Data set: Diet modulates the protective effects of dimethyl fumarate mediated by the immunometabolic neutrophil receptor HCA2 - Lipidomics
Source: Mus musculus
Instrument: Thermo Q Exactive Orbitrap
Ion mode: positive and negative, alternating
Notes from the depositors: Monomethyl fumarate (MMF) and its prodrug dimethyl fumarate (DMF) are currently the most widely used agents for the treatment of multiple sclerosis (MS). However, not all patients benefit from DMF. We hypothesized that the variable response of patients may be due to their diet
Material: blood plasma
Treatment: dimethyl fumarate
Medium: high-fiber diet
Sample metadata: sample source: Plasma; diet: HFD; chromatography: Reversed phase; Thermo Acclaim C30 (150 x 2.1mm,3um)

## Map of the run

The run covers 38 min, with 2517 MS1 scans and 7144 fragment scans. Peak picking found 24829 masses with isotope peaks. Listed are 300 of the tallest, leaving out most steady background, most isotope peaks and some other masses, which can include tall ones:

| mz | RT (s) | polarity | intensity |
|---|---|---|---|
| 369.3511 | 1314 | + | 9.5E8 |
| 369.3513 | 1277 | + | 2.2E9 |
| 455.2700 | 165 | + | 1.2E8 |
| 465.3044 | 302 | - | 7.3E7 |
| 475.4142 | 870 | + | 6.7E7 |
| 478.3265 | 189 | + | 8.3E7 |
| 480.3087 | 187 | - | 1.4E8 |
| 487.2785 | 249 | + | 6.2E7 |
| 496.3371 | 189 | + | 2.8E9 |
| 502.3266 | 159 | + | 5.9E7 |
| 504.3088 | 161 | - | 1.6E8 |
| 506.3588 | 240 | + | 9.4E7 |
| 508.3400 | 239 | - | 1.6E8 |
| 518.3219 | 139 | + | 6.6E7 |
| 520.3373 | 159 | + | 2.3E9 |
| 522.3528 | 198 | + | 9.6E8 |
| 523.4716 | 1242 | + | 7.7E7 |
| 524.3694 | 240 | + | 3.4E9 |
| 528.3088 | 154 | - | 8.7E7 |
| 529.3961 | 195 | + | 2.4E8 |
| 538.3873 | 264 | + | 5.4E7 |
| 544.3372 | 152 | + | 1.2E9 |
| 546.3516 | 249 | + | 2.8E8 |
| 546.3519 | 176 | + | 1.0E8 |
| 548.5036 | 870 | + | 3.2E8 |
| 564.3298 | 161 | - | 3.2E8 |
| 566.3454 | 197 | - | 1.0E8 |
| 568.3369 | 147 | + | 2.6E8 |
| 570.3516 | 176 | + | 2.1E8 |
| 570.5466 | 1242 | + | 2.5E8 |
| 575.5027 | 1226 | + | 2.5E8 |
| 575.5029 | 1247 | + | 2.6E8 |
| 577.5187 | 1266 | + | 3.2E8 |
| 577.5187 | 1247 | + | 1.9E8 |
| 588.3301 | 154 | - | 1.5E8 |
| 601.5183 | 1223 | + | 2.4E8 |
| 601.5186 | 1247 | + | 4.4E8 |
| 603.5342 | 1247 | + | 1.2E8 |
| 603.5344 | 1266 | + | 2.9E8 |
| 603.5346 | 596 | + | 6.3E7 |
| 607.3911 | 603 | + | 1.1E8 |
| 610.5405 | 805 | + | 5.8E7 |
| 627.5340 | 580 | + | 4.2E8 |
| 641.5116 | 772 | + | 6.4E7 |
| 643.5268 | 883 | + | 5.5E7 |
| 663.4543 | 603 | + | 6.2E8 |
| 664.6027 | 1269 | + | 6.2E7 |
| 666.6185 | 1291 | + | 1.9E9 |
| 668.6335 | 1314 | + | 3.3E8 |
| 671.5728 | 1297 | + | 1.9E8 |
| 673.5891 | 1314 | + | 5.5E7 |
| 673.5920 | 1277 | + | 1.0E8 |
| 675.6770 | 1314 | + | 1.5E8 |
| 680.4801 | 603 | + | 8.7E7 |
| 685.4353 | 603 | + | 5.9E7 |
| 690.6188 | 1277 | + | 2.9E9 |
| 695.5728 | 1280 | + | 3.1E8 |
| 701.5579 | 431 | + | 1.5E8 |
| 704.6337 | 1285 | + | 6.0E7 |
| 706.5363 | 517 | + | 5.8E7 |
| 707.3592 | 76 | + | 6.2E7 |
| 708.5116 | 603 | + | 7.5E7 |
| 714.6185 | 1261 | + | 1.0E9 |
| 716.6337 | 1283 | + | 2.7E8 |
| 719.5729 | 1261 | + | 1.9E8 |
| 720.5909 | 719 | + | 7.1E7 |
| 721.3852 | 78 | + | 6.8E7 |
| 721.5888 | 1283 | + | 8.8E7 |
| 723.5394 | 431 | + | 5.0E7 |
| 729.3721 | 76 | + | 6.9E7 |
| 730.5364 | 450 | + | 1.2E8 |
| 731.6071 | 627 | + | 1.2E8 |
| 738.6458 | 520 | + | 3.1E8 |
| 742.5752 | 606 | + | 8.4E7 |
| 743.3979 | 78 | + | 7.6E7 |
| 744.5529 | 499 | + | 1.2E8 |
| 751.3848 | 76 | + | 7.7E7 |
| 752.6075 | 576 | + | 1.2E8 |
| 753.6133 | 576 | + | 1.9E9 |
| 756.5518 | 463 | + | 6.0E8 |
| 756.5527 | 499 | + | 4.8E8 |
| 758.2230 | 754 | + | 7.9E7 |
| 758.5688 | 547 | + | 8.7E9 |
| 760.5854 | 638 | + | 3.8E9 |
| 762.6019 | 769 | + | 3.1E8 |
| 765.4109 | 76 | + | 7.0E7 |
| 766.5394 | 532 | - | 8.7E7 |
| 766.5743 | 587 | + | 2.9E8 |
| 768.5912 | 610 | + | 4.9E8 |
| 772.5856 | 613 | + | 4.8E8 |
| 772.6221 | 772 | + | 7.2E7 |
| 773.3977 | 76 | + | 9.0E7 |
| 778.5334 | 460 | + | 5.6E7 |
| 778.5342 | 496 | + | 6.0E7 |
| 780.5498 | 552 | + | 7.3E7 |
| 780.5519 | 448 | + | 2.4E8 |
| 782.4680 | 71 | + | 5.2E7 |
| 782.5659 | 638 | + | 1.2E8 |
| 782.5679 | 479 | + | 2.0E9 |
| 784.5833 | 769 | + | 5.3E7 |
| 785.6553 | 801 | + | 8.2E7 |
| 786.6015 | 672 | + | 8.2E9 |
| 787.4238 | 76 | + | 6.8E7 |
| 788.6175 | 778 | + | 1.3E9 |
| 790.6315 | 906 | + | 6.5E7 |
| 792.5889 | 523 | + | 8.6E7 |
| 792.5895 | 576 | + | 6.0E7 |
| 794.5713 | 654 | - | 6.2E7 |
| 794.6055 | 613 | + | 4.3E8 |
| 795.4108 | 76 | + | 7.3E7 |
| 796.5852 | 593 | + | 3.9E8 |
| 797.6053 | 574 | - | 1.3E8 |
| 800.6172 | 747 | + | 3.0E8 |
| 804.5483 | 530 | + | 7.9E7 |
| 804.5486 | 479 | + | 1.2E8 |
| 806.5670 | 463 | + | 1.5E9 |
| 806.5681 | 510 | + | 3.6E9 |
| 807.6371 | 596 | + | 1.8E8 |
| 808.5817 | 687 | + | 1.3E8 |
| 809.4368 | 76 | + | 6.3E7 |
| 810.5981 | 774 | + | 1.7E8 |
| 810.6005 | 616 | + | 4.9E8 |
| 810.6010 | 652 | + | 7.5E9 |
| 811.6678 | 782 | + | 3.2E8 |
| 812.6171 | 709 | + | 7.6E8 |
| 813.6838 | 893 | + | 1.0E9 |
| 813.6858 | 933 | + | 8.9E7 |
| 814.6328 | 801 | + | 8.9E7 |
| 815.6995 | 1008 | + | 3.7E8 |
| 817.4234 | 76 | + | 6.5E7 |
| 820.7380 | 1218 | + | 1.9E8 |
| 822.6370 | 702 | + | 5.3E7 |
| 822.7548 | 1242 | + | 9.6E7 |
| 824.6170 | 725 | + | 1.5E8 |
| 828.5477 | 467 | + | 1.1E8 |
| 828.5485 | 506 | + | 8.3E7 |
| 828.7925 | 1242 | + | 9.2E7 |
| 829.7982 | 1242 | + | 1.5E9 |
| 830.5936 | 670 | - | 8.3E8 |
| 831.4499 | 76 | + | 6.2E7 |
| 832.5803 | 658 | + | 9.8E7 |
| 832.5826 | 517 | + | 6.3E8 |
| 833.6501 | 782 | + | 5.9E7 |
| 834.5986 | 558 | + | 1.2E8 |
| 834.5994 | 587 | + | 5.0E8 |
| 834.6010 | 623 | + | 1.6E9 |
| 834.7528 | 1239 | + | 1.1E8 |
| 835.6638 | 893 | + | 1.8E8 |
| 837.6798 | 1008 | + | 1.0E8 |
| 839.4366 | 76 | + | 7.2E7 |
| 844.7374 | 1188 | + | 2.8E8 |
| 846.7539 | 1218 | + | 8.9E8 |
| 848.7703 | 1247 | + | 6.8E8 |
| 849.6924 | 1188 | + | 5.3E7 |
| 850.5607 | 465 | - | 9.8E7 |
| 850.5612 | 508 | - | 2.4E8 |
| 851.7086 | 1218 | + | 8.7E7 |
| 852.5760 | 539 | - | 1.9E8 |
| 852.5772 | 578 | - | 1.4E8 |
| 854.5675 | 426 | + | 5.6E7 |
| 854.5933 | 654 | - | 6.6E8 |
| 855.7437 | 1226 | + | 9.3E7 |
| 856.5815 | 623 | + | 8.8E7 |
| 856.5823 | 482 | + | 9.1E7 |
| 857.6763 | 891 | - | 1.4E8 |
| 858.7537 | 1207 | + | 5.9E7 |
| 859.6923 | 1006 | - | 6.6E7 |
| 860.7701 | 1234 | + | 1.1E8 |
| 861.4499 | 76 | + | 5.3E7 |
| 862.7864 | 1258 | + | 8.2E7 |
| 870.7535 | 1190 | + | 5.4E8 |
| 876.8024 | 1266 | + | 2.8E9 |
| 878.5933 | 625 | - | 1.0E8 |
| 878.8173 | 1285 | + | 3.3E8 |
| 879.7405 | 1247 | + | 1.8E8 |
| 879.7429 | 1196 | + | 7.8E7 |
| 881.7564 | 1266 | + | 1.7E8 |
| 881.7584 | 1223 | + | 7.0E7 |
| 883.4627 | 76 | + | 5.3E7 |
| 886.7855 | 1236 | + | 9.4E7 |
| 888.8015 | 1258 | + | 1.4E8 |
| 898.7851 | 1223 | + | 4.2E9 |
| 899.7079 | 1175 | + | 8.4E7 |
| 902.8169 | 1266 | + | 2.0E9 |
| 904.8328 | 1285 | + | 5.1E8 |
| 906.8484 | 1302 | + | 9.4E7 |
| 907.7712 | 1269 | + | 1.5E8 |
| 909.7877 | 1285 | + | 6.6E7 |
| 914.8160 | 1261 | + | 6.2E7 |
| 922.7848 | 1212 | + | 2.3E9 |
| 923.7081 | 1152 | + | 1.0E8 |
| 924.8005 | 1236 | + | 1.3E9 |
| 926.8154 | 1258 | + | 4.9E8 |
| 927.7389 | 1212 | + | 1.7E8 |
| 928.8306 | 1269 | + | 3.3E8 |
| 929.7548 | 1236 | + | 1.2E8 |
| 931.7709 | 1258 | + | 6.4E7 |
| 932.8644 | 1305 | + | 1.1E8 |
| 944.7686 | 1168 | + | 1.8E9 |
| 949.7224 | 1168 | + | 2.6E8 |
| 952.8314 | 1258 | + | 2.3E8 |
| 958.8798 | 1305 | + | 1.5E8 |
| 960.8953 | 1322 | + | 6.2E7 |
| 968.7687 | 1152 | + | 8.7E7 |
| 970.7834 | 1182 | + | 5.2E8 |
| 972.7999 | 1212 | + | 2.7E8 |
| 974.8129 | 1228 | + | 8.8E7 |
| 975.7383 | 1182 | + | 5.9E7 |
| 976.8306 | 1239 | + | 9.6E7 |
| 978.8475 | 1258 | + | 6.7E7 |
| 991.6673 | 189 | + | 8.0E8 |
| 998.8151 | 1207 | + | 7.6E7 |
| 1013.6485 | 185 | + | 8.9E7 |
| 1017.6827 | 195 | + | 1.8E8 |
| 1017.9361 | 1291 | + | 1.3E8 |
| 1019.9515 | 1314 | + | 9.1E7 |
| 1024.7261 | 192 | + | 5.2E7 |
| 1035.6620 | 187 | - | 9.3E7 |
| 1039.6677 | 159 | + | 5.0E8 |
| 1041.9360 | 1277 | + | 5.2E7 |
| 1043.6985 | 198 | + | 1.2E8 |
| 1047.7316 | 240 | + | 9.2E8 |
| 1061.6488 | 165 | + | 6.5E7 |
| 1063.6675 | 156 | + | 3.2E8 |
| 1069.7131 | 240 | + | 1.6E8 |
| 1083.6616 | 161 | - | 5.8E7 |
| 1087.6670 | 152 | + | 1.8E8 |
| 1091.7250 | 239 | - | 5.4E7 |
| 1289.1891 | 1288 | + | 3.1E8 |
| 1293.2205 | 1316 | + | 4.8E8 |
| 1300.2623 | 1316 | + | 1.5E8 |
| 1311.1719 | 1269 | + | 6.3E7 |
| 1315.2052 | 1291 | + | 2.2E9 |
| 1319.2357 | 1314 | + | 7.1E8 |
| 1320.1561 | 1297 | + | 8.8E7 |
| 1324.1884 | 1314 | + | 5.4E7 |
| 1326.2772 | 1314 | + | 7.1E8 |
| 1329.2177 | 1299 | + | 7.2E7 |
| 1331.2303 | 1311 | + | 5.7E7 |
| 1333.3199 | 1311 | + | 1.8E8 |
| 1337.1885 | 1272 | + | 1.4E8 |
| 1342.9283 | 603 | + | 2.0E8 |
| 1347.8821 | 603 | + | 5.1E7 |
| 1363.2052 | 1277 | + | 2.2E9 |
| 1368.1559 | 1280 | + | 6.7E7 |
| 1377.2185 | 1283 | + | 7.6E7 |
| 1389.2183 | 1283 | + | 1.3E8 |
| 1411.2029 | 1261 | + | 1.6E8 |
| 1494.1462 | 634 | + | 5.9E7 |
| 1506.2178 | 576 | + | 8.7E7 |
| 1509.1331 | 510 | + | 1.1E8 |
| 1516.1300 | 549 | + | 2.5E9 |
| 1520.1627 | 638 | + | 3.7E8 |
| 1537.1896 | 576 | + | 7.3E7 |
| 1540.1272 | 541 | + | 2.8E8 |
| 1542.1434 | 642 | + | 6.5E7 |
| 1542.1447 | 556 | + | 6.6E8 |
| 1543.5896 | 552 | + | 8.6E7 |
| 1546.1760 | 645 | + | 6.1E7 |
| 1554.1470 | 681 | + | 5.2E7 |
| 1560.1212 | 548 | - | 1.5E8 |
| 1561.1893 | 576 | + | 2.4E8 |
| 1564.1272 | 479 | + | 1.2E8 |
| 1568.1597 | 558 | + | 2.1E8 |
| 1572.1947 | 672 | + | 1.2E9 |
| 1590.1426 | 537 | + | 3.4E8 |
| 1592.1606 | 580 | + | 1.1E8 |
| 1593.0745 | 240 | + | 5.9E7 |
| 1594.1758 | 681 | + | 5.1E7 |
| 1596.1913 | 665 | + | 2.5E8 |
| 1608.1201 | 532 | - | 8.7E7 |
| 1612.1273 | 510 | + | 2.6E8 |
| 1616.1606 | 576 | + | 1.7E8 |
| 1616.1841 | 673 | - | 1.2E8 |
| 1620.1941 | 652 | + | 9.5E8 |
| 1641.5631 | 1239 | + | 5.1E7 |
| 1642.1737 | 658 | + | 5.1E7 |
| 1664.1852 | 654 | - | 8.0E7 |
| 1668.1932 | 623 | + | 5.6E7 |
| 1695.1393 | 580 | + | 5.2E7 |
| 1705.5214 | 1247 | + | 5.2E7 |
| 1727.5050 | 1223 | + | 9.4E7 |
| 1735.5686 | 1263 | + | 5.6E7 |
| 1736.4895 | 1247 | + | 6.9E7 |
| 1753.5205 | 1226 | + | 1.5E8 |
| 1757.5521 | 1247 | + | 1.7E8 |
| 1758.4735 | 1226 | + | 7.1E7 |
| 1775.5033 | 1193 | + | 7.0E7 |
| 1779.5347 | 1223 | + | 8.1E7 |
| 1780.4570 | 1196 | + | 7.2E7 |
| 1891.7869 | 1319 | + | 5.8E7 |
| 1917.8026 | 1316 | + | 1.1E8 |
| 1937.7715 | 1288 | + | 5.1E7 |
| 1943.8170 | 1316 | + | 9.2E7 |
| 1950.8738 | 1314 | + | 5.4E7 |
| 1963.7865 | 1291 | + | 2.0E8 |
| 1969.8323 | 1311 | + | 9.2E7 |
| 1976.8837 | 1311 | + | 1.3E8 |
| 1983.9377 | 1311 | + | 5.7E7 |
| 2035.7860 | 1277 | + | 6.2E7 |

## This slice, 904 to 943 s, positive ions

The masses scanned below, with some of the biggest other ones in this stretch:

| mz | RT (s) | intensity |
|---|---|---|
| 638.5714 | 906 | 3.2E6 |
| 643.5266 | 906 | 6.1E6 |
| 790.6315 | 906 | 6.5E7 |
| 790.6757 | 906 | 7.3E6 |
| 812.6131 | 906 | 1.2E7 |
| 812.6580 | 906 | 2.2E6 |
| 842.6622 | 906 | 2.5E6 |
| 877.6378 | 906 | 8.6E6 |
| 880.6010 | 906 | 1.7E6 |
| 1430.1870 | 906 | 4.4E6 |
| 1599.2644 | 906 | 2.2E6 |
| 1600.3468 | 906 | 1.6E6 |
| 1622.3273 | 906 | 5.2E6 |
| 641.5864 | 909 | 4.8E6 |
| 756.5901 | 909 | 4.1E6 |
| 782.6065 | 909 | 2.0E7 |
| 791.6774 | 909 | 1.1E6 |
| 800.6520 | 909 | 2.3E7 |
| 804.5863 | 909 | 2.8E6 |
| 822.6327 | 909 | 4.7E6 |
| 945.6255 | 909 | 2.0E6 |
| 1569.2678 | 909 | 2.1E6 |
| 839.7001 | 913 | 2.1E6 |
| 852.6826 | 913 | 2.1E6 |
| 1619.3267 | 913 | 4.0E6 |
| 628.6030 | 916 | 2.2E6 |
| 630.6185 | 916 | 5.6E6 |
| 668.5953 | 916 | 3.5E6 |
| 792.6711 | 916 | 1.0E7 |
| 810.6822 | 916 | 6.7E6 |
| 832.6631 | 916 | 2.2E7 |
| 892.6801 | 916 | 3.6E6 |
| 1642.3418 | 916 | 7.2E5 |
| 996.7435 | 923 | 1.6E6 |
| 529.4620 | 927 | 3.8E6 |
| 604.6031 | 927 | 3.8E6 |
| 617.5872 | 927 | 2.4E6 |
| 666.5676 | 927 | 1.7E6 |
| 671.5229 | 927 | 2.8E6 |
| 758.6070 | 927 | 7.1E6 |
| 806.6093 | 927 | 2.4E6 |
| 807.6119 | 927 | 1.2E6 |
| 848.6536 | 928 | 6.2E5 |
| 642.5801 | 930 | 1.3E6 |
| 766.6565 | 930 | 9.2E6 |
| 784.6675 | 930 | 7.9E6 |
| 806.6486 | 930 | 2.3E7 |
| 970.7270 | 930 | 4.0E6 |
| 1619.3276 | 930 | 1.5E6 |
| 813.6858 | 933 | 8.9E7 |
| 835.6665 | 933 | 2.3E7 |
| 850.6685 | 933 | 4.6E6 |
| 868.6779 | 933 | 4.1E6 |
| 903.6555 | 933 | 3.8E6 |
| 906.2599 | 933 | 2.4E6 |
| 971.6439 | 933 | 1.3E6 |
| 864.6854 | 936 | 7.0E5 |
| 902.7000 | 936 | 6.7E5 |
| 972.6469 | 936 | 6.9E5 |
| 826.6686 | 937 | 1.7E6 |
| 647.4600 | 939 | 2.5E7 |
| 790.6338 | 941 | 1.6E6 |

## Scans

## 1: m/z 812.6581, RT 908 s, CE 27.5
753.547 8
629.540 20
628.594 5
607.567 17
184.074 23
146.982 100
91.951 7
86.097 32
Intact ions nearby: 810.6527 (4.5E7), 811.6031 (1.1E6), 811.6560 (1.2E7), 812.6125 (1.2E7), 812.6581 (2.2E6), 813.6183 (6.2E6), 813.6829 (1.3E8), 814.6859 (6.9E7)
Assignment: Tentatively the lipid PC O-37:0 (C45H92NO7P, [M+Na]+). This ion alone may not settle the call. The spectrum may be mixed.
Annotated peaks: m/z 86.097 C5H12N+; m/z 146.982 C2H5NaO4P+

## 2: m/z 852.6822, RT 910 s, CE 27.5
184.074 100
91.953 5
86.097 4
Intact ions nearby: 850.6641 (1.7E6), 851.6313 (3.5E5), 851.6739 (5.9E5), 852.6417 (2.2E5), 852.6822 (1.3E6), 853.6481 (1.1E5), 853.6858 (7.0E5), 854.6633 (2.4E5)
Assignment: [M+H]+ of PC O-42:4, C50H94NO7P (rule-based lipid annotation).
Annotated peaks: m/z 86.097 C5H12N+; m/z 184.074 C5H15NO4P+

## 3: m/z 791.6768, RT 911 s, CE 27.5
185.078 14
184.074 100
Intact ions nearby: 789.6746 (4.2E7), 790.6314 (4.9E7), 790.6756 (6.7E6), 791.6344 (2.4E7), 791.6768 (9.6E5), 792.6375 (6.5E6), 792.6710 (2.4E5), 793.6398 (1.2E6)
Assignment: Tentatively the lipid PC O-37:0 (C45H92NO7P, [M+H]+). The selected precursor is its M+1 isotope peak. The spectrum may be mixed.

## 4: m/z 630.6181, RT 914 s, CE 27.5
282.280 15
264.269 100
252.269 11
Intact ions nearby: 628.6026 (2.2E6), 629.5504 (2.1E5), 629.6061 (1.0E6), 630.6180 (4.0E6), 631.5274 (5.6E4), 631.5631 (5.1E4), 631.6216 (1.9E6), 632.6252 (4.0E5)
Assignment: The fragments point to ceramide: Cer 18:1;O2/24:1, C42H81NO3, [M+H-H2O]+.
Annotated peaks: m/z 252.269 C17H34N+; m/z 264.269 C18H34N+; m/z 282.280 C18H36NO+

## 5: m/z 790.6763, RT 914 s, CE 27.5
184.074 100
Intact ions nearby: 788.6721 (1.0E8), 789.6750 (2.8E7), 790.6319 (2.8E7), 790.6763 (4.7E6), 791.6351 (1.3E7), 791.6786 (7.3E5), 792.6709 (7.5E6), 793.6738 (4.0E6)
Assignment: Elutes with scan 1, and the two masses fit one molecule, C45H92NO7P, as [M+Na]+ there and [M+H]+ here. Probably PC O-37:0, C45H92NO7P, as [M+H]+. The spectrum may be mixed.
Annotated peaks: m/z 184.074 C5H15NO4P+

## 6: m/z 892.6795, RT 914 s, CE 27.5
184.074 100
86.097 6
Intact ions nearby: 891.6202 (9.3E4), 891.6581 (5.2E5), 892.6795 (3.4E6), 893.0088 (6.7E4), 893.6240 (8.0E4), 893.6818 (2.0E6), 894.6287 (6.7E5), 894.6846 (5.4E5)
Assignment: [M+H]+ of PC 44:5, C52H94NO8P (rule-based lipid annotation). Only the total of carbons and double bonds is known.
Annotated peaks: m/z 86.097 C5H12N+; m/z 184.074 C5H15NO4P+

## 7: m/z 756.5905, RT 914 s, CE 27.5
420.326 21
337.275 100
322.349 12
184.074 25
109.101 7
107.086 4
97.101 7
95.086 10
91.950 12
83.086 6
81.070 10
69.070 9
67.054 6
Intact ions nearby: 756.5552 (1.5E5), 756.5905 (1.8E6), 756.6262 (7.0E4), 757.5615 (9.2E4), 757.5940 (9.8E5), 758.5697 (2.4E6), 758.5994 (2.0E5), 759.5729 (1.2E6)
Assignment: Ion formula C43H83NO7P+; adduct and structure open.
Annotated peaks: m/z 67.054 C5H7+; m/z 69.070 C5H9+; m/z 81.070 C6H9+; m/z 83.086 C6H11+; m/z 95.086 C7H11+; m/z 97.101 C7H13+; m/z 107.086 C8H11+; m/z 109.101 C8H13+; m/z 184.074 C5H15NO4P+; m/z 322.349 C22H44N+; m/z 337.275 C21H37O3+; m/z 420.326 C22H47NO4P+

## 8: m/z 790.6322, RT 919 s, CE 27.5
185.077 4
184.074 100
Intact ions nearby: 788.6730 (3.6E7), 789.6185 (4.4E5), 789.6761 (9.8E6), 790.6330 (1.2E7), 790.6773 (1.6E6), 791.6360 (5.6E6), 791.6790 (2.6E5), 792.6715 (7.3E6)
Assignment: [M+H]+ of PC 36:0, C44H88NO8P (rule-based lipid annotation). Only the total of carbons and double bonds is known.
Annotated peaks: m/z 184.074 C5H15NO4P+

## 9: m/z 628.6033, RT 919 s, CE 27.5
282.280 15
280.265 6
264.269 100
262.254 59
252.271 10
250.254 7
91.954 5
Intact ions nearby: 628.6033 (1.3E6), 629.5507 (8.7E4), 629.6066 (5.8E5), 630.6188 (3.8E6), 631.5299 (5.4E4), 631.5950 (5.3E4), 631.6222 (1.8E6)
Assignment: [M+H-H2O]+ of Cer 42:3;O2, C42H79NO3 (rule-based lipid annotation).
Annotated peaks: m/z 250.254 C17H32N+; m/z 252.271 C17H34N+; m/z 262.254 C18H32N+; m/z 264.269 C18H34N+; m/z 280.265 C18H34NO+; m/z 282.280 C18H36NO+

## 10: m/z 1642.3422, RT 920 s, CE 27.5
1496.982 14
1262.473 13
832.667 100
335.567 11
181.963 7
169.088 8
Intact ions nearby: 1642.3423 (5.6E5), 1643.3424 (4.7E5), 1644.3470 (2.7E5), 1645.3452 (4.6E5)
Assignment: Ion formula probably C96H182N2NaO16+. This ion alone may not settle the call. Some main peaks are unassigned, so the spectrum may be mixed.

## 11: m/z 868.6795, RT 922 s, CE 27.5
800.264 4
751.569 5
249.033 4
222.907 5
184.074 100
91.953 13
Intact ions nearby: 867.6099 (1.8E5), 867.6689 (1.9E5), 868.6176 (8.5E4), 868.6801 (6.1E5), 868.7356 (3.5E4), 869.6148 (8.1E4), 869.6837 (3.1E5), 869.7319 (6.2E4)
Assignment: Fragments are those of a phosphatidylcholine. Mass fits PC 42:3, C50H94NO8P, as [M+H]+. Sum composition; the individual chains are not resolved.
Annotated peaks: m/z 184.074 C5H15NO4P+; m/z 751.569 C44H80O7P+ (C6H15NO lost)

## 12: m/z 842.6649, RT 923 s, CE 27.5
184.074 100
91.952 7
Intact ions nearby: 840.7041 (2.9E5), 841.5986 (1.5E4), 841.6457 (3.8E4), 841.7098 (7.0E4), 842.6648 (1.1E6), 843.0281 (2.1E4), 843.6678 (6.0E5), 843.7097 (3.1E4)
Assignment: Fragments are those of a phosphatidylcholine. Mass fits PC 40:2, C48H92NO8P, as [M+H]+.
Annotated peaks: m/z 184.074 C5H15NO4P+

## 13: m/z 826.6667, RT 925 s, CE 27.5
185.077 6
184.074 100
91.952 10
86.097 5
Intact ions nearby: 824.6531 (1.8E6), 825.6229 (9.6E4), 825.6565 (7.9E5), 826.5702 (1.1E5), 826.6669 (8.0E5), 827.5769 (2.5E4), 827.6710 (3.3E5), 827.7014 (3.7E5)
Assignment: [M+H]+ of PC O-40:3, C48H92NO7P (rule-based lipid annotation).
Annotated peaks: m/z 86.097 C5H12N+; m/z 184.074 C5H15NO4P+

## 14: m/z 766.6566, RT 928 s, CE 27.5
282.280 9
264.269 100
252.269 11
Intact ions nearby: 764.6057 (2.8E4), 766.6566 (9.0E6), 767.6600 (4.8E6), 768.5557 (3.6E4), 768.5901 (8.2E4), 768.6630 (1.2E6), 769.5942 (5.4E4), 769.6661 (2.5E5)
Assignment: C46H88NO7+; most likely C46H89NO8 as [M+H-H2O]+. No structure assigned.
Annotated peaks: m/z 252.269 C17H34N+; m/z 264.269 C18H34N+; m/z 282.280 C18H36NO+

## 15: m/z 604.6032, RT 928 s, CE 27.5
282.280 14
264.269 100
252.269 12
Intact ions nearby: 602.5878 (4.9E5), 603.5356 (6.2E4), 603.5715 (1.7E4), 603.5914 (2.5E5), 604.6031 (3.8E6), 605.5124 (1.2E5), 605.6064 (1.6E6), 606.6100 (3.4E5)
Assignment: [M+H-H2O]+ of Cer 18:1;O2/22:0, C40H79NO3 (rule-based lipid annotation). Double-bond positions are not determined.
Annotated peaks: m/z 252.269 C17H34N+; m/z 264.269 C18H34N+; m/z 282.280 C18H36NO+

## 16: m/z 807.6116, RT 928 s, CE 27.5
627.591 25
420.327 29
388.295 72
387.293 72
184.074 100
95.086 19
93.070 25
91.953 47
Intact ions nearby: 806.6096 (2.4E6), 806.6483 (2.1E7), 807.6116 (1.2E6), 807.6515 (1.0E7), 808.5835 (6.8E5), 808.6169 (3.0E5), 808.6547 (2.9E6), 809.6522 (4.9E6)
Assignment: Fragments with one fitting formula: 95.086 C7H11+, 93.070 C7H9+. The spectrum may be mixed.

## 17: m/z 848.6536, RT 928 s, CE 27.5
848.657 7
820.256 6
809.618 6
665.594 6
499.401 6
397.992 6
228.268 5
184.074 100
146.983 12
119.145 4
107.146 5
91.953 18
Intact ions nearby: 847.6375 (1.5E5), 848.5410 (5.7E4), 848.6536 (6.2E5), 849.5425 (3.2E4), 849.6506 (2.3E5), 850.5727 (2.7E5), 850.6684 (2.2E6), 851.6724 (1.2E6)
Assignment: Tentatively the lipid PC O-42:6 (C50H90NO7P, [M+H]+). A better scan would help confirm this.
Annotated peaks: m/z 184.074 C5H15NO4P+; m/z 228.268 C15H34N+; m/z 665.594 C45H77O3+ (C5H14NO4P lost); m/z 848.657 precursor

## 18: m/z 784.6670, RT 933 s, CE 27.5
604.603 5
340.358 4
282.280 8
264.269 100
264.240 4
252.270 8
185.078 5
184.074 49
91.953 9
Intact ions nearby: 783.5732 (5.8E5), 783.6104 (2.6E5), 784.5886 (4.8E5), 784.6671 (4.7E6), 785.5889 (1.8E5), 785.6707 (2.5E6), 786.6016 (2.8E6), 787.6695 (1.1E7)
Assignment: HexCer 18:1;O2/22:0, C46H89NO8, [M+H]+; hexosylceramide by its class-specific fragments.
Annotated peaks: m/z 252.270 C17H34N+; m/z 264.269 C18H34N+; m/z 282.280 C18H36NO+; m/z 340.358 C22H46NO+; m/z 604.603 C40H78NO2+ (C6H12O6 lost)

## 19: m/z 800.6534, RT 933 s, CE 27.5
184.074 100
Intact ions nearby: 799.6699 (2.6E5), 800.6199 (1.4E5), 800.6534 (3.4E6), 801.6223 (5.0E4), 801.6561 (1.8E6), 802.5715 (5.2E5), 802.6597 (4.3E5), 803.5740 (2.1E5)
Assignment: [M+H]+ of PC O-38:2, C46H90NO7P (rule-based lipid annotation).
Annotated peaks: m/z 184.074 C5H15NO4P+

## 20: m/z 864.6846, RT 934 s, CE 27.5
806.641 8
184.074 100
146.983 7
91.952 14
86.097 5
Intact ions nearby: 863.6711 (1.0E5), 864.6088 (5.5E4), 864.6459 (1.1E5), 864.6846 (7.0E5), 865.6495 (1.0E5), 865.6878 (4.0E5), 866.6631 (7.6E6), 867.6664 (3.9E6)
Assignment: Ion formula probably C51H95NO7P+.
Annotated peaks: m/z 86.097 C5H12N+; m/z 146.983 C4H4O4P+; m/z 184.074 C5H15NO4P+; m/z 806.641 C48H89NO6P+ (C3H6O lost)

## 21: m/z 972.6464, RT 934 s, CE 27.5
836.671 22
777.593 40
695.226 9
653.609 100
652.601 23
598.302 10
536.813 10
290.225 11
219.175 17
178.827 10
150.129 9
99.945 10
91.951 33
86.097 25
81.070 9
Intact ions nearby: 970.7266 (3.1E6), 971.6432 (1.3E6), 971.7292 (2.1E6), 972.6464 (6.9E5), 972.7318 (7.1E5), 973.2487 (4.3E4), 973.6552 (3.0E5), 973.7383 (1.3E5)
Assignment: Fragments with one fitting formula: 150.129 C10H16N+, 86.097 C5H12N+, 81.070 C6H9+. The spectrum may be mixed.

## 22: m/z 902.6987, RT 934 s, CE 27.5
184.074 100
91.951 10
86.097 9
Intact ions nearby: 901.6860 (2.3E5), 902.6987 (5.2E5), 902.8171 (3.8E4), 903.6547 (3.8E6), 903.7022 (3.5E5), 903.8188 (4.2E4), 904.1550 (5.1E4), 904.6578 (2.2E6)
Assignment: Probably PC O-46:7, C54H96NO7P, as [M+H]+.
Annotated peaks: m/z 86.097 C5H12N+; m/z 184.074 C5H15NO4P+

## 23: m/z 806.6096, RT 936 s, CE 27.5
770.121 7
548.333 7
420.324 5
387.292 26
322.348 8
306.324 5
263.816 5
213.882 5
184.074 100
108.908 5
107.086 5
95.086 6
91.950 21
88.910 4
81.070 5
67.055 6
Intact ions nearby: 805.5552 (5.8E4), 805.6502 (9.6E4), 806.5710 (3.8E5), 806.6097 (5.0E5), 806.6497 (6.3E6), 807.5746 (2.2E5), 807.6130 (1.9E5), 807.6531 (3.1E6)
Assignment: Fragments with one fitting formula: 95.086 C7H11+, 81.070 C6H9+, 67.055 C5H7+. The spectrum may be mixed.

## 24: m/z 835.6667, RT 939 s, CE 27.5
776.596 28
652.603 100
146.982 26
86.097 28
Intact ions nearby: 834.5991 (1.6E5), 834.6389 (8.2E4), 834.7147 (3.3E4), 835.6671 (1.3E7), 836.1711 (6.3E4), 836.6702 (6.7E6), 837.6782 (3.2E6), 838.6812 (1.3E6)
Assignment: Lipid SM 42:2;O2 (C47H93N2O6P, [M+Na]+); chains and positions are not fixed.
Annotated peaks: m/z 86.097 C5H12N+; m/z 146.982 C2H5NaO4P+; m/z 776.596 C44H84NNaO6P+ (C3H9N lost)

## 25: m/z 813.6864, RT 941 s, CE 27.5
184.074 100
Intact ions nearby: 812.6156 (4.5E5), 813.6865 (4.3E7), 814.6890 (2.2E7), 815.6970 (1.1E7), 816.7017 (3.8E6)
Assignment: Elutes with scan 24, and together they fit one molecule, C47H93N2O6P, as [M+Na]+ there and [M+H]+ here. Lipid SM 42:2;O2 (C47H93N2O6P, [M+H]+); chains and positions are not fixed.
Annotated peaks: m/z 184.074 C5H15NO4P+

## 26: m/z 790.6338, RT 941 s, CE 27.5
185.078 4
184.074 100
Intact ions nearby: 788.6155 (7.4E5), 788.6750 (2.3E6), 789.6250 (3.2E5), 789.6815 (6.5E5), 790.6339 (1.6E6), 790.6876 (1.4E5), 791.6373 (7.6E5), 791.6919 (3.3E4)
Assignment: Level 3: PC 36:0 | C44H88NO8P | [M+H]+.
Annotated peaks: m/z 184.074 C5H15NO4P+

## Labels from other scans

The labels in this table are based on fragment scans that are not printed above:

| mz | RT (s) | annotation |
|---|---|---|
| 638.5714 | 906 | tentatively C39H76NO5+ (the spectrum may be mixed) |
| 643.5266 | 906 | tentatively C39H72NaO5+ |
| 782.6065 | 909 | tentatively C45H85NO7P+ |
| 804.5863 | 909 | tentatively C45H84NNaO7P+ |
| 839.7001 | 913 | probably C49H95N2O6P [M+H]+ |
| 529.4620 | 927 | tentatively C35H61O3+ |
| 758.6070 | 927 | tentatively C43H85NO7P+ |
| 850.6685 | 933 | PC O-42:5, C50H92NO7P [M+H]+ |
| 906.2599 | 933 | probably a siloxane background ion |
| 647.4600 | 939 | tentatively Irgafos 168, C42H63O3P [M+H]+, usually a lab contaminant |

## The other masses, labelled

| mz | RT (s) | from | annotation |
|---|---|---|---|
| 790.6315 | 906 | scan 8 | PC 36:0, C44H88NO8P [M+H]+ |
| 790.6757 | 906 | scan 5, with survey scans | probably an isotope peak of 787.6692, and not the ion that its scan alone suggests |
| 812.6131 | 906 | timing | probably [M+Na]+ of the molecule that gives 790.6315 (PC 36:0) |
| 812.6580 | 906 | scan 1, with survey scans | probably an isotope peak of 809.6500, and not the ion that its scan alone suggests |
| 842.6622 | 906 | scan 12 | PC 40:2, C48H92NO8P [M+H]+ |
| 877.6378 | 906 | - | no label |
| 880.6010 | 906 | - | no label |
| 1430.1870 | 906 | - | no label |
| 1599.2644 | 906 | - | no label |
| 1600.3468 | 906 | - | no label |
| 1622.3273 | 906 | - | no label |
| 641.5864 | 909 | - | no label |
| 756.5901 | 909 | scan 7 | C43H83NO7P+ |
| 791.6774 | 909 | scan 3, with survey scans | probably an isotope peak of 787.6692 |
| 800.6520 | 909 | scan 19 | PC O-38:2, C46H90NO7P [M+H]+ |
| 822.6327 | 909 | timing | probably [M+Na]+ of the molecule that gives 800.6520 (PC O-38:2) |
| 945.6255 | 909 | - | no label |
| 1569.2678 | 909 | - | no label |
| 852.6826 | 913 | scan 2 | PC O-42:4, C50H94NO7P [M+H]+ |
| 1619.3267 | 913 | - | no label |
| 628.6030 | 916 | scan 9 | Cer 42:3;O2, C42H79NO3 [M+H-H2O]+ |
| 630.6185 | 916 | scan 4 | Cer 18:1;O2/24:1, C42H81NO3 [M+H-H2O]+ |
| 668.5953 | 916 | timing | probably [M+Na]+ of the molecule that gives 628.6030 (Cer 42:3;O2) |
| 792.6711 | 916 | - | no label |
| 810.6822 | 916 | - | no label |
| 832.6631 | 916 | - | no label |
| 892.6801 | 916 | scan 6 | PC 44:5, C52H94NO8P [M+H]+ |
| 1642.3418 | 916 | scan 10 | tentatively C96H182N2NaO16+ (the spectrum may be mixed) |
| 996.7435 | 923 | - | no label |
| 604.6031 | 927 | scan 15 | Cer 18:1;O2/22:0, C40H79NO3 [M+H-H2O]+ |
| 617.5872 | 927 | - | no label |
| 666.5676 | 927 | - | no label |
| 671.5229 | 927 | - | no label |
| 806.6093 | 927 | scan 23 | no label |
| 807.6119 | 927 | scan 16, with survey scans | probably an isotope peak of 806.6093 |
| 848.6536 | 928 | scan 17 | tentatively PC O-42:6, C50H90NO7P [M+H]+ |
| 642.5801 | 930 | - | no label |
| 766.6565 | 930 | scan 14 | probably C46H89NO8 [M+H-H2O]+ |
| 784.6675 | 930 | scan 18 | HexCer 18:1;O2/22:0, C46H89NO8 [M+H]+ |
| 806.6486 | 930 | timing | probably [M+Na]+ of the molecule that gives 784.6675 (HexCer 18:1;O2/22:0) |
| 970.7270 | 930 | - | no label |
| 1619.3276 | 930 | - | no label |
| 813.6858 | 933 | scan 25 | SM 42:2;O2, C47H93N2O6P [M+H]+ |
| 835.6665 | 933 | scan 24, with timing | probably [M+Na]+ of the molecule that gives 813.6858 (SM 42:2;O2) |
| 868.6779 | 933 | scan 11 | PC 42:3, C50H94NO8P [M+H]+ |
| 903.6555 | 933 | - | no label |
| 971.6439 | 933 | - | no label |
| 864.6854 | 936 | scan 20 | tentatively C51H95NO7P+ |
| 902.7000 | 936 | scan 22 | likely PC O-46:7, C54H96NO7P [M+H]+ |
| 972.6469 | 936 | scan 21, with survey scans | probably an isotope peak of 971.6439 |
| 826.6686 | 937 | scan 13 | PC O-40:3, C48H92NO7P [M+H]+ |
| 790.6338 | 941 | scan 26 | PC 36:0, C44H88NO8P [M+H]+ |

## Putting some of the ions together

- At 906 s, 2 masses probably come from one molecule, PC 36:0 (C44H88NO8P): 790.6315 [M+H]+ and 812.6131 [M+Na]+.
- At 909 s, 2 masses probably come from one molecule, PC O-38:2 (C46H90NO7P): 800.6520 [M+H]+ and 822.6327 [M+Na]+.
- At 916 s, 2 masses probably come from one molecule, Cer 42:3;O2 (C42H79NO3): 628.6030 [M+H-H2O]+ and 668.5953 [M+Na]+.
- At 930 s, 2 masses probably come from one molecule, HexCer 18:1;O2/22:0 (C46H89NO8): 784.6675 [M+H]+ and 806.6486 [M+Na]+.
- At 933 s, 2 masses probably come from one molecule, SM 42:2;O2 (C47H93N2O6P): 813.6858 [M+H]+ and 835.6665 [M+Na]+.